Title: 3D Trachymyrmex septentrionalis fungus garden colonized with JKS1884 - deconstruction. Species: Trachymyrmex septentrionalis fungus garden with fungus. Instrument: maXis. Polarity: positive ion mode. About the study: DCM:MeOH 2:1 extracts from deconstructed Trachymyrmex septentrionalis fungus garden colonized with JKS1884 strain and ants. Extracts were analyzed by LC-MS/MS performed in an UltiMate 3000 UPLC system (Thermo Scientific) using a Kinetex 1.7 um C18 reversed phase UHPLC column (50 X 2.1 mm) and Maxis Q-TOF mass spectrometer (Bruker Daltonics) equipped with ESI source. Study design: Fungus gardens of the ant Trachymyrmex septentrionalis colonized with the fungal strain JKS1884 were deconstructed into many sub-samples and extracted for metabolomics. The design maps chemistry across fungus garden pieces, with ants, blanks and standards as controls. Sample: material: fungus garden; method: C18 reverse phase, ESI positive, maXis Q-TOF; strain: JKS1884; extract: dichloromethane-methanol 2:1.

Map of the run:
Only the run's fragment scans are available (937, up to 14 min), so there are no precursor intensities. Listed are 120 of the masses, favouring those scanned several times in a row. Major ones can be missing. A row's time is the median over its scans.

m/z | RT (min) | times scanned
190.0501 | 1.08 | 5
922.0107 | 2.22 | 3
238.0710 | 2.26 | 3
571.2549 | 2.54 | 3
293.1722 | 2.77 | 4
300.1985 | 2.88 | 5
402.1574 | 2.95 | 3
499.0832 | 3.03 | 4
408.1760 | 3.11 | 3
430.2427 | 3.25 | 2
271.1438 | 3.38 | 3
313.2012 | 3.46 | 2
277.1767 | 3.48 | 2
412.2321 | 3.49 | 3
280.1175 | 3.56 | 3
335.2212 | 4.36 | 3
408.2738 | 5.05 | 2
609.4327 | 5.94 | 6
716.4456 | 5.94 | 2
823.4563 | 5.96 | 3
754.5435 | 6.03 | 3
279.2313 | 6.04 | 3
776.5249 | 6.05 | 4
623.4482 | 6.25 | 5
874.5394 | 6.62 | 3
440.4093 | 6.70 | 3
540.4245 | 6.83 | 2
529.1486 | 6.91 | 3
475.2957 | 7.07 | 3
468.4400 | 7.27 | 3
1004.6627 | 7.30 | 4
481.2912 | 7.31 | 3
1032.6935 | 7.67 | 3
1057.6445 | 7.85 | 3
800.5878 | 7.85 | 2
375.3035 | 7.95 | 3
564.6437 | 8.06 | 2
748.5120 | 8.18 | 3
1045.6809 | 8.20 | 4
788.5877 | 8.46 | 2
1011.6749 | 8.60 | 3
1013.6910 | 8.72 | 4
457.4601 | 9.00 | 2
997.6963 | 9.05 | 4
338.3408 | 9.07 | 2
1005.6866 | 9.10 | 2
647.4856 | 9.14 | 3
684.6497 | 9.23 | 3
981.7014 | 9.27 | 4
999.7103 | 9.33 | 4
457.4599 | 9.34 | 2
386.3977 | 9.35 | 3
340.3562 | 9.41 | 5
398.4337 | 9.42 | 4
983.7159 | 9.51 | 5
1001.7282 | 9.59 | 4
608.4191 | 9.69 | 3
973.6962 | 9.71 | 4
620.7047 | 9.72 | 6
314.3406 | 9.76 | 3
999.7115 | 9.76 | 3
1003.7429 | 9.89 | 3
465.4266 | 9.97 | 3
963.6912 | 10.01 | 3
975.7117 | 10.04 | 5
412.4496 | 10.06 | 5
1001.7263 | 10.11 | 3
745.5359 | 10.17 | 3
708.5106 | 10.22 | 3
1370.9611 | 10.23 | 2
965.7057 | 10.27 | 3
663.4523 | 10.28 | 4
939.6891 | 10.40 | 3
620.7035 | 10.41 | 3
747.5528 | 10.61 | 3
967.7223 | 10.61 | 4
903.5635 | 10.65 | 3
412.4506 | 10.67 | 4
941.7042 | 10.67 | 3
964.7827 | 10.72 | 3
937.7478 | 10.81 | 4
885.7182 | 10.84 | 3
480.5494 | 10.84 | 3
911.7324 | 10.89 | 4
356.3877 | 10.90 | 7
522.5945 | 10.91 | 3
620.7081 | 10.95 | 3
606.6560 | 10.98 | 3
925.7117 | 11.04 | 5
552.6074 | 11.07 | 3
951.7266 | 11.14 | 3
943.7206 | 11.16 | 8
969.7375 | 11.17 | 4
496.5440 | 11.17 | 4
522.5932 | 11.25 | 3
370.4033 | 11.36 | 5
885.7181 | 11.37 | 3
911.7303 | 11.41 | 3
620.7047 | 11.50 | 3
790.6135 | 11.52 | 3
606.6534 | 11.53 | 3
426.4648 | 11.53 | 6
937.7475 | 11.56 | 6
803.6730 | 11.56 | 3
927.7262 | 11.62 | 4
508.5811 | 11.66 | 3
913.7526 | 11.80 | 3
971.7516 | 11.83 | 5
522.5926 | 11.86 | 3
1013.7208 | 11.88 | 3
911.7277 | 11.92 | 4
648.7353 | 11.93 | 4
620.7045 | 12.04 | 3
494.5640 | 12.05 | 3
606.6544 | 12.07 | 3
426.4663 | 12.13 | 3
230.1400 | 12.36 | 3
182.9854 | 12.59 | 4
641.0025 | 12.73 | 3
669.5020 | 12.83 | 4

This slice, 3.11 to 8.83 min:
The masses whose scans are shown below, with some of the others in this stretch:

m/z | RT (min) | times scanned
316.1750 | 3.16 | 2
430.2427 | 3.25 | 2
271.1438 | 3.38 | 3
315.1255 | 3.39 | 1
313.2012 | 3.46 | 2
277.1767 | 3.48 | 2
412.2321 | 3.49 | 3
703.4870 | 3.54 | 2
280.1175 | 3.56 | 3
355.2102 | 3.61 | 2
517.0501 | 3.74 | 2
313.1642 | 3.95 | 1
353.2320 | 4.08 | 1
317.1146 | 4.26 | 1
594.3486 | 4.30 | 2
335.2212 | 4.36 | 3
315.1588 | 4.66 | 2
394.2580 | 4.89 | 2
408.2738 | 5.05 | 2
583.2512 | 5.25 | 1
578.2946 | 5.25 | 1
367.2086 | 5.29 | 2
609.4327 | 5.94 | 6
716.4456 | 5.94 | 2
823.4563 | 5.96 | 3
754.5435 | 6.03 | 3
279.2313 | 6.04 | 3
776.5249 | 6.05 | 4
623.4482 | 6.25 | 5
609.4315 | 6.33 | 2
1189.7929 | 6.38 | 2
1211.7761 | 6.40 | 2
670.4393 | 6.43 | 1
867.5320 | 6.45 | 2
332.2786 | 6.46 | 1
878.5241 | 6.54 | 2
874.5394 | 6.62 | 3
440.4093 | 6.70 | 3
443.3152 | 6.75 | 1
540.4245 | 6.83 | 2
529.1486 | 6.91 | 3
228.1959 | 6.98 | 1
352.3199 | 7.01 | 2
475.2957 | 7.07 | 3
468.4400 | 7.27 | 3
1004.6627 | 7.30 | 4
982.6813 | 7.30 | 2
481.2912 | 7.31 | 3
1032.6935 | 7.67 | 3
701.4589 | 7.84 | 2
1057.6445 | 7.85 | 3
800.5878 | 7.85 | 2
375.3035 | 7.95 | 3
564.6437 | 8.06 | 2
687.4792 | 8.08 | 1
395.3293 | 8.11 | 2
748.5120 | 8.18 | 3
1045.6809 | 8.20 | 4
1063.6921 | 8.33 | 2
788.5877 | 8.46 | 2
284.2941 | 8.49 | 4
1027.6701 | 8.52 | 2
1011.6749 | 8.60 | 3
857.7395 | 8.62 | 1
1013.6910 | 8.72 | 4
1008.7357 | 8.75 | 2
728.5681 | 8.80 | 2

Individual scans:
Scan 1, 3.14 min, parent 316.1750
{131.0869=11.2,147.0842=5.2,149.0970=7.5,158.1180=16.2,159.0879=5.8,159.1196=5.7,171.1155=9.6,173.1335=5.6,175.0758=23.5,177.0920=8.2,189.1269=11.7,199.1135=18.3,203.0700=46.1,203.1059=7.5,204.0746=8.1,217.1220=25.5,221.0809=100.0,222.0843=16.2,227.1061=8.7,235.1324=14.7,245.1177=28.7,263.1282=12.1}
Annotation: [M+NH4]+ of C15H22O6; a weak lead is Hydroheptilidic-acid, CC(C)C1CCC2(O)COC(=O)C2C1C=C(CO)C(=O)O or something close to it. (p = 0.62).
Structure candidates for C15H22O6 [M+NH4]+, most likely first: Hydroheptilidic-acid, CC(C)C1CCC2(O)COC(=O)C2C1C=C(CO)C(=O)O: 0.30; CC(C)C1CCC(O)(CO)C2C(=O)OCC(C(=O)O)=CC12: 0.12; not listed: 0.58
Peaks: 149.0970 C10H13O+; 158.1180 C8H16NO2+; 173.1335 C13H17+; 189.1269 C13H17O+; 203.0700 C12H11O3+; 203.1059 C13H15O2+; 217.1220 C14H17O2+; 221.0809 C12H13O4+; 227.1061 C15H15O2+; 235.1324 C14H19O3+; 245.1177 C15H17O3+; 263.1282 C15H19O4+ (2 H2O + NH3 lost)

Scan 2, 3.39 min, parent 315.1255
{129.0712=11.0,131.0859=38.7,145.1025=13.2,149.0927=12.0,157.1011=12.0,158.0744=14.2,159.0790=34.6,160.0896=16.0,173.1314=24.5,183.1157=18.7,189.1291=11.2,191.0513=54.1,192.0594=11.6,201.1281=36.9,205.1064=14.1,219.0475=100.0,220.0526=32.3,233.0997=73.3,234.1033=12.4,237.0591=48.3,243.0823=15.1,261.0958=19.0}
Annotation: Ion formula C15H23O5S+; adduct and structure open. (p = 0.97).
Peaks: 131.0859 C10H11+; 157.1011 C12H13+; 201.1281 C14H17O+; 205.1064 C9H17O5+; 219.0475 C12H11O2S+; 233.0997 C14H17OS+; 237.0591 C12H13O3S+; 261.0958 C15H17O2S+ (3 H2O lost)

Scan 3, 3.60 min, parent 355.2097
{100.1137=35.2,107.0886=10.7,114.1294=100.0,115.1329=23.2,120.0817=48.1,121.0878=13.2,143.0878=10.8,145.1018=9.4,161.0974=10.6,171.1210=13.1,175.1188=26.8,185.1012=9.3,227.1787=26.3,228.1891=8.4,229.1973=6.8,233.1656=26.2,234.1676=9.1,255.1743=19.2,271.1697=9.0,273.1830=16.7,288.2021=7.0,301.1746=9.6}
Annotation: Low-mass fragments fit 145.1018 C11H13+, 120.0817 C8H10N+. No formula scored well. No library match.

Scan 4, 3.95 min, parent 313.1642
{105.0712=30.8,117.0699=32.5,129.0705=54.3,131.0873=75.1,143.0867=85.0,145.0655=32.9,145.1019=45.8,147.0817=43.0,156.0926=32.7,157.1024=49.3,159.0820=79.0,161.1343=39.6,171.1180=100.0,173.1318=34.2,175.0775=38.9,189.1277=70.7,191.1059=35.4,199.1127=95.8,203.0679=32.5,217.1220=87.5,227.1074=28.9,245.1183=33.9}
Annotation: C16H25O6+; most likely C16H24O6 as [M+H]+. No structure assigned. (p = 0.96).
Structure candidates for C16H24O6 [M+H]+, most likely first: Trichoderonic acid A, COCC1(O)CCC(C(C)C)C2C=C(C(=O)O)COC(=O)C21: 0.10; not listed: 0.90
Peaks: 117.0699 C9H9+; 129.0705 C10H9+; 143.0867 C11H11+; 145.0655 C10H9O+; 145.1019 C11H13+; 147.0817 C10H11O+; 156.0926 C12H12+•; 157.1024 C12H13+; 171.1180 C13H15+; 173.1318 C13H17+; 189.1277 C13H17O+; 191.1059 C12H15O2+; 199.1127 C14H15O+; 217.1220 C14H17O2+; 227.1074 C15H15O2+; 245.1183 C15H17O3+

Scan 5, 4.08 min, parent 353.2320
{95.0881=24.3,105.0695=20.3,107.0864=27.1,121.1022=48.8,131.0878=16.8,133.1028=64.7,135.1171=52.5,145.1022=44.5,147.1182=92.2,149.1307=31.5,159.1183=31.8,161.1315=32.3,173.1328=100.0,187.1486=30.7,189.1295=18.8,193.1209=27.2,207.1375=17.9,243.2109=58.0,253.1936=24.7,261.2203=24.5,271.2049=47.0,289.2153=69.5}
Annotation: C20H33O5+; most likely C20H32O5 as [M+H]+. No structure assigned. (p = 0.97).
Peaks: 105.0695 C8H9+; 107.0864 C8H11+; 121.1022 C9H13+; 135.1171 C10H15+; 145.1022 C11H13+; 173.1328 C13H17+; 187.1486 C14H19+; 207.1375 C13H19O2+; 243.2109 C18H27+; 261.2203 C18H29O+ (C2H4O4 lost); 271.2049 C19H27O+; 289.2153 C19H29O2+ (CH2O2 + H2O lost)

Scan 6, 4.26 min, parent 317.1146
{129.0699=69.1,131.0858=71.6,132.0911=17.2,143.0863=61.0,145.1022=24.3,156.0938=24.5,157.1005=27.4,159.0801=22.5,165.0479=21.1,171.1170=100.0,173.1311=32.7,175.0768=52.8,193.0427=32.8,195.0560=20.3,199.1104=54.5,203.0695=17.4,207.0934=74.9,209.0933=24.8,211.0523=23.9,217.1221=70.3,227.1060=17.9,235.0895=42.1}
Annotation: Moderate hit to Heptelidic acid chlorohydrin, CC(C)C1CCC(O)(CCl)C2C(=O)OCC(C(=O)O)=CC12; C15H21ClO5 as [M+H]+. The formula is firmer than the structure.
Peaks: 129.0699 C10H9+; 131.0858 C10H11+; 143.0863 C11H11+; 145.1022 C11H13+; 156.0938 C12H12+•; 157.1005 C12H13+; 159.0801 C11H11O+; 171.1170 C13H15+; 203.0695 C12H11O3+; 207.0934 C13H16Cl+; 211.0523 C11H12ClO2+; 217.1221 C14H17O2+; 235.0895 C14H16ClO+

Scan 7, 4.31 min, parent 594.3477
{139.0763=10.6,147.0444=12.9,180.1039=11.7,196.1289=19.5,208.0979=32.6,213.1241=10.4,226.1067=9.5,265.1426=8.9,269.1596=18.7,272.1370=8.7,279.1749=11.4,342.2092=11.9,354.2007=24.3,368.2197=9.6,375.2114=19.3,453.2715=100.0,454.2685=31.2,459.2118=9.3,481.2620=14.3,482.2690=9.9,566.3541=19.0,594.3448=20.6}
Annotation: C29H48N5O8+; most likely C29H47N5O8 as [M+H]+. No structure assigned. (p = 0.84).
Structure candidates for C29H47N5O8 [M+H]+, most likely first: Destruxin E, CCC(C)C1NC(=O)C2CCCN2C(=O)C(CC2CO2)OC(=O)CCNC(=O)C(C)N(C)C(=O)C(C(C)C)N(C)C1=O: 0.21; CC(C)C1NC(=O)C2C(C)CCN2C(=O)C(CC2CO2)OC(=O)CCNC(=O)C(C)N(C)C(=O)C(C(C)C)N(C)C1=O (in silico): 0.03; not listed: 0.76
Peaks: 139.0763 C8H11O2+; 147.0444 C9H7O2+; 196.1289 C6H18N3O4+; 208.0979 C11H14NO3+; 213.1241 C10H17N2O3+; 269.1596 C11H25O7+; 279.1749 C20H23O+; 368.2197 C18H30N3O5+; 453.2715 C22H37N4O6+; 566.3541 C28H48N5O7+ (CO lost); 594.3448 C29H48N5O8+ precursor

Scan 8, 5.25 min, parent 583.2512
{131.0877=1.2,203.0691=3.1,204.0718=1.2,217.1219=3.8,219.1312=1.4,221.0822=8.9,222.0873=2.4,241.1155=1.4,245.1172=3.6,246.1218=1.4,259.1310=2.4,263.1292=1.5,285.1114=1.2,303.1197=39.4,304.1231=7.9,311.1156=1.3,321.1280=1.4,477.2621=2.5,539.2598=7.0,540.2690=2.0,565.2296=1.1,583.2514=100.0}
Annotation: Ion formula C30H40NaO10+; adduct and structure open. (p = 0.99). Class: Prenol lipids.
Peaks: 203.0691 C10H12NaO3+; 217.1219 C14H17O2+; 221.0822 C12H13O4+; 245.1172 C15H17O3+; 259.1310 C14H20NaO3+; 303.1197 C15H20NaO5+; 477.2621 C28H38NaO5+; 539.2598 C29H40NaO8+ (CO2 lost); 583.2514 C30H40NaO10+ precursor

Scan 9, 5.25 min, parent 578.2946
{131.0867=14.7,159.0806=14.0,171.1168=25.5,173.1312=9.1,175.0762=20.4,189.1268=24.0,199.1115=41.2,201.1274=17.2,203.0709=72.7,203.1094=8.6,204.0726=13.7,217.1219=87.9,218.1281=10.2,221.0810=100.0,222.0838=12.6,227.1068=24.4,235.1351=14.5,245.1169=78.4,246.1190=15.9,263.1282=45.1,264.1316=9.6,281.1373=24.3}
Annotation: Tentative composition C30H44NO10+. (p = 0.55).
Structure candidates for C30H40O10 [M+NH4]+, most likely first: aspergilloid A, CC(C)C1CCC2=C(C(=O)OC2)C1C=C(CO)C(=O)OCC1(O)CCC(C(C)C)C2C=C(C(=O)O)COC(=O)C21: 0.27; CC(C)C1CCC(O)(COC(=O)C2=CC3C(C(C)C)CCC4(CO4)C3C(=O)OC2)C2C(=O)OCC(C(=O)O)=CC12: 0.13; Divirensol G, CC(C)C1CCC2=C(C(=O)OC2)C1C=C(CO)C(=O)OC12CCC(C(C)C)C(C=C(CO)C(=O)O)C1C(=O)OC2: 0.11; not listed: 0.49
Peaks: 131.0867 C10H11+; 159.0806 C11H11O+; 171.1168 C13H15+; 175.0762 C11H11O2+; 189.1268 C13H17O+; 199.1115 C14H15O+; 201.1274 C14H17O+; 203.0709 C12H11O3+; 217.1219 C14H17O2+; 221.0810 C12H13O4+; 227.1068 C15H15O2+; 235.1351 C17H17N+•; 245.1169 C15H17O3+; 263.1282 C15H19O4+; 281.1373 C15H21O5+

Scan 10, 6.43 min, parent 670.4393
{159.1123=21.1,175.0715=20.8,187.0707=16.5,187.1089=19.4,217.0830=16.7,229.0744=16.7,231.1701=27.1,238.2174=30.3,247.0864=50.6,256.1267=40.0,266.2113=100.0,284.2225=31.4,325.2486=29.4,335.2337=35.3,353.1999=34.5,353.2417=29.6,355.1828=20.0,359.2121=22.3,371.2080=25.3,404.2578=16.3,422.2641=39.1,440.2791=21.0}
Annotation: Tentative composition C33H60N5O9+. (p = 0.58).
Structure candidates for C33H59N5O9 [M+H]+, most likely first: Stephensiolide I, CCCCCCCCCCCC(=O)NC1C(=O)NC(CO)C(=O)NC(CO)C(=O)NC(C(C)C)C(=O)NC(C(C)CC)C(=O)OC1C: 0.38; not listed: 0.62
Peaks: 159.1123 C7H15N2O2+; 175.0715 C6H11N2O4+; 187.0707 C7H11N2O4+; 187.1089 C8H15N2O3+; 217.0830 C8H13N2O5+; 229.0744 C13H11NO3+•; 231.1701 C11H23N2O3+; 238.2174 C15H28NO+; 247.0864 C16H11N2O+; 266.2113 C16H28NO2+; 284.2225 C16H30NO3+; 325.2486 C18H33N2O3+; 335.2337 C19H31N2O3+; 359.2121 C24H27N2O+; 371.2080 C19H31O7+; 404.2578 C24H36O5+•; 440.2791 C24H40O7+•

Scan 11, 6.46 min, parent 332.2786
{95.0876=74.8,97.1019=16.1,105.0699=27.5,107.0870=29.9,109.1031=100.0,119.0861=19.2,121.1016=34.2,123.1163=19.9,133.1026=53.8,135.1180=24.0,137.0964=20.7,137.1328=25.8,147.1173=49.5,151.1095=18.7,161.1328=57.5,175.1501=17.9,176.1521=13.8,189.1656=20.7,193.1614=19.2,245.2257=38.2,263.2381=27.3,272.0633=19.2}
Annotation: Tentative composition C18H38NO4+.

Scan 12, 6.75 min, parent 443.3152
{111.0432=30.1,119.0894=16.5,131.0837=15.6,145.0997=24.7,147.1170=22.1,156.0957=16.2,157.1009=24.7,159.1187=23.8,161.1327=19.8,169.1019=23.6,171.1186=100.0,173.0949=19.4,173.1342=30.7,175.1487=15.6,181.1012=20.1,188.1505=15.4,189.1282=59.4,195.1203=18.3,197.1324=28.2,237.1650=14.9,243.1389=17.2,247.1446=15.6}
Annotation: Tentative composition C28H43O4+.

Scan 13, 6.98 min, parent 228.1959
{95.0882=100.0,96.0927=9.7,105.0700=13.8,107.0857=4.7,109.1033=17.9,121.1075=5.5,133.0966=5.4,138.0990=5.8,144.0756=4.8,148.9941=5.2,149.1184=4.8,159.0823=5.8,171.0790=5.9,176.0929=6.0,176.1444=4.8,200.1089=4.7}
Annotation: Tentative composition C13H26NO2+. Much of the strong signal is not assigned to this ion.

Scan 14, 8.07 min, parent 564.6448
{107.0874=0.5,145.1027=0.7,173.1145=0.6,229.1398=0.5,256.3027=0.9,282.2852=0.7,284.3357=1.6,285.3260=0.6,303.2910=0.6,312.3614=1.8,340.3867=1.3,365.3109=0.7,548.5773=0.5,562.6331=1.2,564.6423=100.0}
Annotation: Ion formula C39H82N+; adduct and structure open. This scan alone may not settle the call.

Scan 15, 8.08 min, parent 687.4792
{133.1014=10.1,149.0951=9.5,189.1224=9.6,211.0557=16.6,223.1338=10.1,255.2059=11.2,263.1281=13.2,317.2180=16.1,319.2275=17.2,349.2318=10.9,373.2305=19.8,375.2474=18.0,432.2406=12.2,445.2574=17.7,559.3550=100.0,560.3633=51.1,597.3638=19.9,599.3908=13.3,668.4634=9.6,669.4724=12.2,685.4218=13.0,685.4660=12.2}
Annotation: Precursor loses H2O to 669.4724. Low-mass fragments fit 133.1014 C10H13+. Tentative formulas, best first: C33H73N2O8P2+ 0.09. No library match.

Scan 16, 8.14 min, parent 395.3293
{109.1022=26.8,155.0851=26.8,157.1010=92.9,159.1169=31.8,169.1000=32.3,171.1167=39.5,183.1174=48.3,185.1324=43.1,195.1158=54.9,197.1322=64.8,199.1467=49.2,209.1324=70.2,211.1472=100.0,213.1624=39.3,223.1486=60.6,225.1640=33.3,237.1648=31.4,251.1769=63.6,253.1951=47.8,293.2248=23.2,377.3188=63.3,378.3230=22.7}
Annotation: Ion formula C28H43O+; adduct and structure open. (p = 1.00).
Structure candidates, most likely first: Cerevisterol, CC(C)C(C)C=CC(C)C1CCC2C3=CC(O)C4(O)CC(O)CCC4(C)C3CCC21C as [M+H-2H2O]+: 0.16; ergosta-5,7,22,24(28)-tetraen-3beta-ol, C=C(C=CC(C)C1CCC2C3=CC=C4CC(O)CCC4(C)C3CCC21C)C(C)C as [M+H]+: 0.14; 2beta,3beta,12alpha-trihydroxyergosta-7,22-diene, CC(C)C(C)C=CC(C)C1CCC2C3=CCC4CC(O)C(O)CC4(C)C3CC(O)C21C as [M+H-2H2O]+: 0.06; not listed: 0.64
Peaks: 109.1022 C8H13+; 155.0851 C12H11+; 157.1010 C12H13+; 159.1169 C12H15+; 171.1167 C13H15+; 183.1174 C14H15+; 185.1324 C14H17+; 197.1322 C15H17+; 209.1324 C16H17+; 223.1486 C17H19+; 225.1640 C17H21+; 237.1648 C18H21+; 253.1951 C19H25+; 377.3188 C28H41+ (H2O lost)

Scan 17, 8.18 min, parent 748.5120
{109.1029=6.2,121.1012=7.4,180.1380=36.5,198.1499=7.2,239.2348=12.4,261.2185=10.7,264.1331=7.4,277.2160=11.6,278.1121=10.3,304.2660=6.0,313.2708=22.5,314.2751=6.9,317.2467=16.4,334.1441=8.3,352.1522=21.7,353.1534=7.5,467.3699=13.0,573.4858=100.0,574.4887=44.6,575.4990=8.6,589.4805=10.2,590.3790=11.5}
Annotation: Tentative composition C39H75NO10P+. (p = 0.55).
Peaks: 121.1012 C9H13+; 180.1380 C11H18NO+; 198.1499 C11H20NO2+; 277.2160 C18H29O2+; 317.2467 C21H33O2+; 334.1441 C21H20NO3+; 352.1522 C14H27NO7P+; 573.4858 C37H65O4+; 589.4805 C37H65O5+

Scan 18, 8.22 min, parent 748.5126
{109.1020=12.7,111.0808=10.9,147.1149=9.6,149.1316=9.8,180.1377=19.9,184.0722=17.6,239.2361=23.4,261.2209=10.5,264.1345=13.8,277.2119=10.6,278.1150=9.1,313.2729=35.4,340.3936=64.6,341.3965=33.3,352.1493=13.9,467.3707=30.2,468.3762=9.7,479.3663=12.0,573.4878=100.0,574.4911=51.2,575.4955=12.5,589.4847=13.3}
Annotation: C39H75NO10P+; most likely C39H74NO10P as [M+H]+. No structure assigned. This scan alone may not settle the call. (p = 0.74).
Peaks: 109.1020 C8H13+; 111.0808 C7H11O+; 180.1377 C11H18NO+; 239.2361 C16H31O+; 261.2209 C18H29O+; 278.1150 C11H21NO5P+; 313.2729 C19H37O3+; 340.3936 C23H50N+; 479.3663 C29H52O3P+; 573.4878 C37H65O4+; 589.4847 C37H65O5+

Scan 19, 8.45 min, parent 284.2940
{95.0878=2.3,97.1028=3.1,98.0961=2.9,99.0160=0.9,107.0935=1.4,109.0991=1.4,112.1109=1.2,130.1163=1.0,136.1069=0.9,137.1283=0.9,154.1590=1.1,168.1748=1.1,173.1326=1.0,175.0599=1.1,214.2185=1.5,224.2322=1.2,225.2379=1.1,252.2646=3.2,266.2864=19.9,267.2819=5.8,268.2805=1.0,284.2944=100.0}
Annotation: Ion formula C18H38NO+; adduct and structure open. This scan alone may not settle the call.

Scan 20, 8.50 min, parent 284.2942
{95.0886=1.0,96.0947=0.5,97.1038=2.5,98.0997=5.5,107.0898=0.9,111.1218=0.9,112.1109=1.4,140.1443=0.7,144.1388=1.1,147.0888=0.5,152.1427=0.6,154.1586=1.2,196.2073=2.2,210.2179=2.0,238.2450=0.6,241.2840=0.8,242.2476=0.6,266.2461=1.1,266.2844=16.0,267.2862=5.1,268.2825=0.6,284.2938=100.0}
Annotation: Ion formula C18H38NO+; adduct and structure open. This scan alone may not settle the call. (p = 0.96).
Peaks: 140.1443 C9H18N+; 144.1388 C8H18NO+; 154.1586 C10H20N+; 196.2073 C13H26N+ (C5H12O lost); 266.2844 C18H36N+ (H2O lost); 284.2938 C18H38NO+ precursor

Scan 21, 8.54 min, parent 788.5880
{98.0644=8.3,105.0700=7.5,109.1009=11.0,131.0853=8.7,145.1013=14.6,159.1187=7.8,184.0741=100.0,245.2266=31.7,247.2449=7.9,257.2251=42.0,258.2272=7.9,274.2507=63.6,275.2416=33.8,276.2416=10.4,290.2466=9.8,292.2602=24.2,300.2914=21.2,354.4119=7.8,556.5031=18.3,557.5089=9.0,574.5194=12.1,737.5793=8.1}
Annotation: Low-mass fragments fit 145.1013 C11H13+, 131.0853 C10H11+, 109.1009 C8H13+, 105.0700 C8H9+. No formula scored well. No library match.

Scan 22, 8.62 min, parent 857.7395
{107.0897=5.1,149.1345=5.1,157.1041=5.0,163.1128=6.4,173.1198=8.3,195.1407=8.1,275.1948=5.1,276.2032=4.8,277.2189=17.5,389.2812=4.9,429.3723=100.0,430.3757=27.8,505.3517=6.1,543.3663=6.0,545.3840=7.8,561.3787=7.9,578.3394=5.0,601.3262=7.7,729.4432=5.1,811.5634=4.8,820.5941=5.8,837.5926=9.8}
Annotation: Tentative composition C58H97O4+. This ion alone may not settle the call. (p = 0.53).
Peaks: 163.1128 C11H15O+; 429.3723 C29H49O2+

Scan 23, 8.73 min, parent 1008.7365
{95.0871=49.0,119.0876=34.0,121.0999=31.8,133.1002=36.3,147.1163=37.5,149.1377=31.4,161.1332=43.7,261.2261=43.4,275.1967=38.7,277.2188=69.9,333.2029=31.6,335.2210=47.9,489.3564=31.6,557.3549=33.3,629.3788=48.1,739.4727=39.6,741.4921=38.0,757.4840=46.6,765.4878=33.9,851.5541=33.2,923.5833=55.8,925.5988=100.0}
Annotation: Low-mass fragments fit 161.1332 C12H17+, 147.1163 C11H15+. No formula scored well. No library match.

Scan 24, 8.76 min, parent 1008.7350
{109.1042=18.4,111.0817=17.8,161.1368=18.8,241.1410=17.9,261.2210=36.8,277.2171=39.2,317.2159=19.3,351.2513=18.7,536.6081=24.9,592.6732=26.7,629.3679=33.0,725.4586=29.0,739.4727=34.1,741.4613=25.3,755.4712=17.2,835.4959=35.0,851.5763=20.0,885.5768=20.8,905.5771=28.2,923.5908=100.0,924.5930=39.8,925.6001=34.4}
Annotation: No formula scored well. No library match.

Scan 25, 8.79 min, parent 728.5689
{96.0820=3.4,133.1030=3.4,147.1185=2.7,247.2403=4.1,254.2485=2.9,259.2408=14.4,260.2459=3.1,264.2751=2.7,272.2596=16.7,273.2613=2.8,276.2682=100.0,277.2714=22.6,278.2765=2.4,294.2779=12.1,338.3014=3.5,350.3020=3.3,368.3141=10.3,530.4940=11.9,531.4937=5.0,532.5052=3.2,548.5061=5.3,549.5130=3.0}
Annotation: C41H78NO9+; most likely C41H77NO9 as [M+H]+. No structure assigned. This scan alone may not settle the call. (p = 0.90).
Peaks: 272.2596 C16H34NO2+; 276.2682 C19H34N+; 530.4940 C35H64NO2+; 531.4937 C39H63+; 548.5061 C35H66NO3+

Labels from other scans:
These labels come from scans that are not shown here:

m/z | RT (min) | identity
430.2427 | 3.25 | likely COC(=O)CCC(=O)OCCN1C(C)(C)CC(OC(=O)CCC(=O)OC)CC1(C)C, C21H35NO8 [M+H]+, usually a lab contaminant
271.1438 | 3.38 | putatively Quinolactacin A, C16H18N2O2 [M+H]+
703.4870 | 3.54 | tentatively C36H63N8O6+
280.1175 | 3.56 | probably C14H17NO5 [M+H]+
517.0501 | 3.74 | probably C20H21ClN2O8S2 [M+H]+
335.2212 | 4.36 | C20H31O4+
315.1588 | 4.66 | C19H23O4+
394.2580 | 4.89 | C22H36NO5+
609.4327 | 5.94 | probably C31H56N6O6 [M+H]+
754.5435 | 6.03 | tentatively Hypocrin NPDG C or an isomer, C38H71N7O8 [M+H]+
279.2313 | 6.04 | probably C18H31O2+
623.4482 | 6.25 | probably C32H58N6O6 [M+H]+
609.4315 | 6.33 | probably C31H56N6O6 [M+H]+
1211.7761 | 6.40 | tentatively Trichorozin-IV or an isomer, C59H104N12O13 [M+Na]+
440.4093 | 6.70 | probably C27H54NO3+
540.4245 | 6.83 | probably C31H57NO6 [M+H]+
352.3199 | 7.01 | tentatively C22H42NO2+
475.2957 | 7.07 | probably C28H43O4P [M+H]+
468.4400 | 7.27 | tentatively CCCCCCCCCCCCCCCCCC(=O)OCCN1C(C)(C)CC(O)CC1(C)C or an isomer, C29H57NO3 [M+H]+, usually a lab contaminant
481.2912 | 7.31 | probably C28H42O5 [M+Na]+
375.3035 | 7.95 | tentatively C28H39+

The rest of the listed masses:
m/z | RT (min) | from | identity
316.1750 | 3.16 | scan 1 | tentatively Hydroheptilidic-acid or an isomer, C15H22O6 [M+NH4]+
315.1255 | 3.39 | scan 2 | C15H23O5S+
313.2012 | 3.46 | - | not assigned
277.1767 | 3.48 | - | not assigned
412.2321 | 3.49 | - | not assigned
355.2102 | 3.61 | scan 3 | not assigned
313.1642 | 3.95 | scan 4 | probably C16H24O6 [M+H]+
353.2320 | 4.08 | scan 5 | probably C20H32O5 [M+H]+
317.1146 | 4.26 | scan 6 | tentatively Heptelidic acid chlorohydrin or an isomer, C15H21ClO5 [M+H]+
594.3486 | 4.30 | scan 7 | probably C29H47N5O8 [M+H]+
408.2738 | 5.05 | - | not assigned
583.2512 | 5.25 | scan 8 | C30H40NaO10+
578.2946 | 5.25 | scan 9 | tentatively C30H44NO10+
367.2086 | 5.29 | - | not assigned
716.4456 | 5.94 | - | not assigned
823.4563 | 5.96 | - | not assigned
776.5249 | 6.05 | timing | probably [M+Na]+ of the molecule that gives 754.5435 (tentatively Hypocrin NPDG C or an isomer)
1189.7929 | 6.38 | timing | probably [M+H]+ of the molecule that gives 1211.7761 (tentatively Trichorozin-IV or an isomer)
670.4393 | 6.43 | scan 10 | tentatively C33H60N5O9+
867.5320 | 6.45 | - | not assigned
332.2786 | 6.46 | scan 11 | tentatively C18H38NO4+
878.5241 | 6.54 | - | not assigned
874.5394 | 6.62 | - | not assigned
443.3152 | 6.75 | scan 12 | tentatively C28H43O4+
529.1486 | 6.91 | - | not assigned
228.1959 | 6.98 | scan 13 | tentatively C13H26NO2+ (the spectrum may be mixed)
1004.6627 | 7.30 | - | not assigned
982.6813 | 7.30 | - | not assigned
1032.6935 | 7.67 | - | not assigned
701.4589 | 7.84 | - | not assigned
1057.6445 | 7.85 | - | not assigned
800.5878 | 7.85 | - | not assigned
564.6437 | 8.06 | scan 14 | probably C39H82N+
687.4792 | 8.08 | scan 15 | not assigned
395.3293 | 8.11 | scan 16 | C28H43O+
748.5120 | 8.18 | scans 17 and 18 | probably C39H74NO10P [M+H]+
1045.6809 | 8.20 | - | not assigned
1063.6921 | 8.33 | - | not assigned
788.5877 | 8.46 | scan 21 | not assigned
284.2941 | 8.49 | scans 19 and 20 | probably C18H38NO+
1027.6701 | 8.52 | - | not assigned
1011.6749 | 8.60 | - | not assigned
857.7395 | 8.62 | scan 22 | tentatively C58H97O4+
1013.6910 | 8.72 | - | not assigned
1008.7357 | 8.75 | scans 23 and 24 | not assigned
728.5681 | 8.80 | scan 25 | probably C41H77NO9 [M+H]+

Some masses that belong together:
- At 6.03 min, 2 masses probably come from one molecule, tentatively Hypocrin NPDG C or an isomer (C38H71N7O8): 754.5435 [M+H]+ and 776.5249 [M+Na]+.
- At 6.40 min, 2 masses probably come from one molecule, tentatively Trichorozin-IV or an isomer (C59H104N12O13): 1211.7761 [M+Na]+ and 1189.7929 [M+H]+.